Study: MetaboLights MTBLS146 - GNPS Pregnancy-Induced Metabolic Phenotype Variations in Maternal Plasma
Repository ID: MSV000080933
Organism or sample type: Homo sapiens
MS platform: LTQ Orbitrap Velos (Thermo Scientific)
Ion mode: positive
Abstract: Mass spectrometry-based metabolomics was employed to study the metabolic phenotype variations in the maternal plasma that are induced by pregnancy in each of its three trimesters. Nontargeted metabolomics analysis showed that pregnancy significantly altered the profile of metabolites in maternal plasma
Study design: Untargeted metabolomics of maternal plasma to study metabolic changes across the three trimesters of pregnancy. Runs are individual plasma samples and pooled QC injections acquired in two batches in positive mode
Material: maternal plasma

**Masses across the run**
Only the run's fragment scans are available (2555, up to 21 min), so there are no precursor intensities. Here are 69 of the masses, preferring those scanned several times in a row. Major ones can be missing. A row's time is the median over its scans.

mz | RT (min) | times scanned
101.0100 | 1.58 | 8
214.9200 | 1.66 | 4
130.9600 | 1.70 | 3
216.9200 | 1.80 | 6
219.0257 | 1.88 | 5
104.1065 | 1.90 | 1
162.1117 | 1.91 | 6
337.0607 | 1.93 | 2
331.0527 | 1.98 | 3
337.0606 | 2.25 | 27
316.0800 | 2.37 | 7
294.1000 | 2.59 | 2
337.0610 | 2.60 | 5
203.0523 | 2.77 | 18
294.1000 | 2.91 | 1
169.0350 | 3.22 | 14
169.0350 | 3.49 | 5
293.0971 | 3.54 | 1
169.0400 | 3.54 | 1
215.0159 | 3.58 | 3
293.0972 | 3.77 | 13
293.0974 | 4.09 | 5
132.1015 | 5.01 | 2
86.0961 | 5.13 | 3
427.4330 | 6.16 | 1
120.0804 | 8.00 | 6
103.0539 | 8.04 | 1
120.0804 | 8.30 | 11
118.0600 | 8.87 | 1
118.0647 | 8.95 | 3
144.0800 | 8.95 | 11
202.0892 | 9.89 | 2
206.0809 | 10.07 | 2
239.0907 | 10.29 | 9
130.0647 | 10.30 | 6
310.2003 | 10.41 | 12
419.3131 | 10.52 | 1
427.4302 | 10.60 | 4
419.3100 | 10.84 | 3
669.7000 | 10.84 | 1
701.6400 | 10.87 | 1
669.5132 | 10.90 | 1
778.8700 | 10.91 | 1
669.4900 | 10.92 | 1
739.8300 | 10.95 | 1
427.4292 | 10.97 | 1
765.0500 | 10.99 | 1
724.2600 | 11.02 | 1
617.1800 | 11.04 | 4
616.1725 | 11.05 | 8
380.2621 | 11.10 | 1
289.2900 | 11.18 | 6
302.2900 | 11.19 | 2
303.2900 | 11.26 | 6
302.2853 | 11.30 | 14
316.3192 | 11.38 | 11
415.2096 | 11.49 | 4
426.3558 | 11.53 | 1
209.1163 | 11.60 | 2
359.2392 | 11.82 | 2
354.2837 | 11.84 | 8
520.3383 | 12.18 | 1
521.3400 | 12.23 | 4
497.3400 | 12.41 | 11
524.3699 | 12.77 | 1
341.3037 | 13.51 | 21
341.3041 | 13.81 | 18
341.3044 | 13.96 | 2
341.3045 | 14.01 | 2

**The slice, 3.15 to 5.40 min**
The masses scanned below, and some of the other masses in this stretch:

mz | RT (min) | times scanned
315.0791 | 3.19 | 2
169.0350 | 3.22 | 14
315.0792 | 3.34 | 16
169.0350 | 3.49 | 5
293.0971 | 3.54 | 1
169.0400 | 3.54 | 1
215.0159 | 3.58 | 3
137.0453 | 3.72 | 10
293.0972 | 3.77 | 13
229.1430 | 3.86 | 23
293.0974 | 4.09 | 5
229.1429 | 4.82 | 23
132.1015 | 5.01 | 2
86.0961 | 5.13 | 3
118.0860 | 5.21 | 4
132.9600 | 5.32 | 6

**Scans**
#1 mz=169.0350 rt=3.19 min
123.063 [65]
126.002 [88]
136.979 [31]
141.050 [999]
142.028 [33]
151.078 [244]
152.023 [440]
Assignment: Composition C5H5N4O3+; not identified further. This scan alone may not settle the call. Much of the strong signal is not assigned to this ion.

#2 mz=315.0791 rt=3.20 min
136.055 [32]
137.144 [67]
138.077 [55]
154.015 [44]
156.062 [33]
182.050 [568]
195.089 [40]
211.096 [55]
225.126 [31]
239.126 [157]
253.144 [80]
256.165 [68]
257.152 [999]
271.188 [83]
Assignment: Composition C10H16N2NaO8+; not identified further. This scan alone may not settle the call. Much of the strong signal is not assigned to this ion.

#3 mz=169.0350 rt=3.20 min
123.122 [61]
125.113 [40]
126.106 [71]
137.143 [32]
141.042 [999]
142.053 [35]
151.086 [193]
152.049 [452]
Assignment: [M+H]+ of C5H4N4O3, probably Uric acid, O=c1[nH]c(=O)c2[nH]c(O)nc2[nH]1. Class: Imidazopyrimidines. This scan alone may not settle the call.
Peaks:
141.042 C4H5N4O2+ (loss of CO)
Chance of each structure for C5H4N4O3 [M+H]+:
Uric acid, O=c1[nH]c(=O)c2[nH]c(O)nc2[nH]1: 77%
2,4-dihydro-1H-pyrazolo[4,3-d]pyrimidine-3,5,7-trione, O=c1[nH]c(=O)c2[nH][nH]c(=O)c2[nH]1: 3%
something else: 20%

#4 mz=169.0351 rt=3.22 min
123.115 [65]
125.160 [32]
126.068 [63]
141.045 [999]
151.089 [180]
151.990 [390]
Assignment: Composition C5H5N4O3+; not identified further. This scan alone may not settle the call. Much of the strong signal is not assigned to this ion.

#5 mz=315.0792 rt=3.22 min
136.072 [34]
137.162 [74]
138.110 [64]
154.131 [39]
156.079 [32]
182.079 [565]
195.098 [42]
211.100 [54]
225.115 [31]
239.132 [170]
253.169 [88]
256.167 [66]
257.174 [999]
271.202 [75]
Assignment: Composition C10H16N2NaO8+; not identified further. This scan alone may not settle the call. Much of the strong signal is not assigned to this ion.

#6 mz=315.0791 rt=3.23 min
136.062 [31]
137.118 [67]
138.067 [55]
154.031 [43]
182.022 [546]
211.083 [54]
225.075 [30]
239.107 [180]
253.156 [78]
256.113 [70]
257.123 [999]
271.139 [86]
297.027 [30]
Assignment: Best ion formula, uncertain: C10H16N2NaO8+. This scan alone may not settle the call. Much of the strong signal is not assigned to this ion.

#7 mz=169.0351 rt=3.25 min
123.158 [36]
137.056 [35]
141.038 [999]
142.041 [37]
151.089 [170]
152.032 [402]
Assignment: Best ion formula, uncertain: C5H5N4O3+. This scan alone may not settle the call.

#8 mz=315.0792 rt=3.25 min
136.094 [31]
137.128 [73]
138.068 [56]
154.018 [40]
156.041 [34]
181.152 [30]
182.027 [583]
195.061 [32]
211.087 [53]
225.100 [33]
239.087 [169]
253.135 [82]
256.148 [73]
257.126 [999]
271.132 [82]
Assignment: Best ion formula, uncertain: C10H16N2NaO8+. This scan alone may not settle the call. Much of the strong signal is not assigned to this ion.

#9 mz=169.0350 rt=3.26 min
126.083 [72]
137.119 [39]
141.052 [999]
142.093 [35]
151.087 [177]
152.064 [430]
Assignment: Best ion formula, uncertain: C5H5N4O3+. This scan alone may not settle the call. Much of the strong signal is not assigned to this ion.

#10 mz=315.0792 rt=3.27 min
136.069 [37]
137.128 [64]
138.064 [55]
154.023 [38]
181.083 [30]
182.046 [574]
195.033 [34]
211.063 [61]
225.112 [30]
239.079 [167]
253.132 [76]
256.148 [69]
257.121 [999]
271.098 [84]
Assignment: Best ion formula, uncertain: C10H16N2NaO8+. This scan alone may not settle the call. Much of the strong signal is not assigned to this ion.

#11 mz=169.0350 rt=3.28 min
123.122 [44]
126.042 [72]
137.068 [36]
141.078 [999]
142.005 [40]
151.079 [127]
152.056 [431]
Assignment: Composition C5H5N4O3+; not identified further. This scan alone may not settle the call. Much of the strong signal is not assigned to this ion.

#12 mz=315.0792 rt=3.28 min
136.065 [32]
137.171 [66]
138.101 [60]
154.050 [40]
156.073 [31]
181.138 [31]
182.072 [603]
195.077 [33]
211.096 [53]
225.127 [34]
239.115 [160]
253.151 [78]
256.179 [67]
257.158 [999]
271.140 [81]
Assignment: Composition C10H16N2NaO8+; not identified further. This scan alone may not settle the call. Much of the strong signal is not assigned to this ion.

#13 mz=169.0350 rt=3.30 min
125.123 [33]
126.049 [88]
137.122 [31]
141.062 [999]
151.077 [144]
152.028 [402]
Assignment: Best ion formula, uncertain: C5H5N4O3+. This scan alone may not settle the call. Much of the strong signal is not assigned to this ion.

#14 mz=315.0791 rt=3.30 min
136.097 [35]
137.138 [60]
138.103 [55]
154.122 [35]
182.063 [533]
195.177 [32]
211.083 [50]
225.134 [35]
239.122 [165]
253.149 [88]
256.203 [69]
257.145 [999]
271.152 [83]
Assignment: Best ion formula, uncertain: C10H16N2NaO8+. This scan alone may not settle the call. Much of the strong signal is not assigned to this ion.

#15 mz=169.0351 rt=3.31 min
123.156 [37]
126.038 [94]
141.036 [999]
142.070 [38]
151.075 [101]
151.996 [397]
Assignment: Best ion formula, uncertain: C5H5N4O3+. This scan alone may not settle the call.

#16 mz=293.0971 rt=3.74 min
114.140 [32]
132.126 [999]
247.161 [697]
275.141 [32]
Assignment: Best ion formula, uncertain: C10H17N2O8+. Another ion of the same compound would help confirm this.

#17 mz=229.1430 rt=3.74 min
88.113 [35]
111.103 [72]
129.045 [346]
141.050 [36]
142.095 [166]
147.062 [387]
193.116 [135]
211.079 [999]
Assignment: Composition C12H21O4+; not identified further. This scan alone may not settle the call. Much of the strong signal is not assigned to this ion.

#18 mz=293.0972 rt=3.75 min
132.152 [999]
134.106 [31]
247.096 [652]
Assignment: Best ion formula, uncertain: C10H17N2O8+. Another ion of the same compound would help confirm this. Much of the strong signal is not assigned to this ion.

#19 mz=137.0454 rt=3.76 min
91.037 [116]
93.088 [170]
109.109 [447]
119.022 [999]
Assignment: Best ion formula, uncertain: C5H5N4O+. This scan alone may not settle the call. Much of the strong signal is not assigned to this ion.

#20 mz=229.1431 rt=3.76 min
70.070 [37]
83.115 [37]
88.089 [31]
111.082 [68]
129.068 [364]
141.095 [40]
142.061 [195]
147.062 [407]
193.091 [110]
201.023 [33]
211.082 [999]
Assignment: Composition C12H21O4+; not identified further. This scan alone may not settle the call. Much of the strong signal is not assigned to this ion.

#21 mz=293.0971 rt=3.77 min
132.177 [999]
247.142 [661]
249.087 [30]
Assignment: Best ion formula, uncertain: C10H17N2O8+. Another ion of the same compound would help confirm this. Much of the strong signal is not assigned to this ion.

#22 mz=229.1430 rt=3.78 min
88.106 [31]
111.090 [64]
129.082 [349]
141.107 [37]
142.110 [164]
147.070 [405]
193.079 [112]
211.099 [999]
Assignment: Composition C12H21O4+; not identified further. This scan alone may not settle the call. Much of the strong signal is not assigned to this ion.

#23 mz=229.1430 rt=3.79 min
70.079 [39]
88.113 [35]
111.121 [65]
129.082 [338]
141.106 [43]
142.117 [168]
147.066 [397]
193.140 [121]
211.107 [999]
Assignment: Best ion formula, uncertain: C12H21O4+. This scan alone may not settle the call. Much of the strong signal is not assigned to this ion.

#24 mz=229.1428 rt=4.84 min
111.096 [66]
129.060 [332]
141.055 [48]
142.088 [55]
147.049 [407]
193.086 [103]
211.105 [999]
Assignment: Best ion formula, uncertain: C12H21O4+. This scan alone may not settle the call. Much of the strong signal is not assigned to this ion.

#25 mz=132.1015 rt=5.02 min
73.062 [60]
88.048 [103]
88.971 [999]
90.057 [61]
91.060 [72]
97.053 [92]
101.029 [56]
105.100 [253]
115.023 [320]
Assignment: Best ion formula, uncertain: C6H14NO2+. This scan alone may not settle the call. Much of the strong signal is not assigned to this ion.

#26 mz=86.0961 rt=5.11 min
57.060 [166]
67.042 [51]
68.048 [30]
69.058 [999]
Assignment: Best ion formula, uncertain: C5H12N+. This scan alone may not settle the call.

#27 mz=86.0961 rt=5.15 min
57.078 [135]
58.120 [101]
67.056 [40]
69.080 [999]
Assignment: Composition C5H12N+; not identified further. This scan alone may not settle the call. Much of the strong signal is not assigned to this ion.

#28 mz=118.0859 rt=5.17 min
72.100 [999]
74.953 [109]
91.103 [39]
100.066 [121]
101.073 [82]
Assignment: Composition C5H12NO2+; not identified further. Much of the strong signal is not assigned to this ion.

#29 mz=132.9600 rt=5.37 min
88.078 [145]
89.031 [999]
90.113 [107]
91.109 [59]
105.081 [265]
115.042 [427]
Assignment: Reads as inorganic or metal-containing ion. This scan alone may not settle the call.

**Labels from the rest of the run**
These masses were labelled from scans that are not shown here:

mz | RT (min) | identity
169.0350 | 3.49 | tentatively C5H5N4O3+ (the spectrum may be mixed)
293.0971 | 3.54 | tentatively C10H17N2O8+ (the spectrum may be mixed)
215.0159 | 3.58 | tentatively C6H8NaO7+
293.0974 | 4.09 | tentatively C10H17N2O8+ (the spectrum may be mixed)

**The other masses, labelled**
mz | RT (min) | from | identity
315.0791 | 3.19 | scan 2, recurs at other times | probably C10H16N2NaO8+ (the spectrum may be mixed) (perhaps background, or a peak's tail)
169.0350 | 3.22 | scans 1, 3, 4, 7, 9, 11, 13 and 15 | likely Uric acid, C5H4N4O3 [M+H]+
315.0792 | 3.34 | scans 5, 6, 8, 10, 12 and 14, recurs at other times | probably C10H16N2NaO8+ (the spectrum may be mixed) (perhaps background, or a peak's tail)
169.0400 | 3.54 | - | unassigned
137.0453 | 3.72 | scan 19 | tentatively C5H5N4O+ (the spectrum may be mixed)
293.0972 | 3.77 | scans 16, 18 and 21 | tentatively C10H17N2O8+
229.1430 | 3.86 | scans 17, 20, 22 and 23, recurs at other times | probably C12H21O4+ (the spectrum may be mixed) (perhaps background, or a peak's tail)
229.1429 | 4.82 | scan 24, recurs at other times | tentatively C12H21O4+ (the spectrum may be mixed) (perhaps background, or a peak's tail)
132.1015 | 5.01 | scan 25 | tentatively C6H14NO2+ (the spectrum may be mixed)
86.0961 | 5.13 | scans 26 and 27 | tentatively C5H12N+
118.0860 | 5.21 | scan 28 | probably C5H12NO2+ (the spectrum may be mixed)
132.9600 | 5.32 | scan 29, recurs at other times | probably an inorganic or metal-containing ion (perhaps background, or a peak's tail)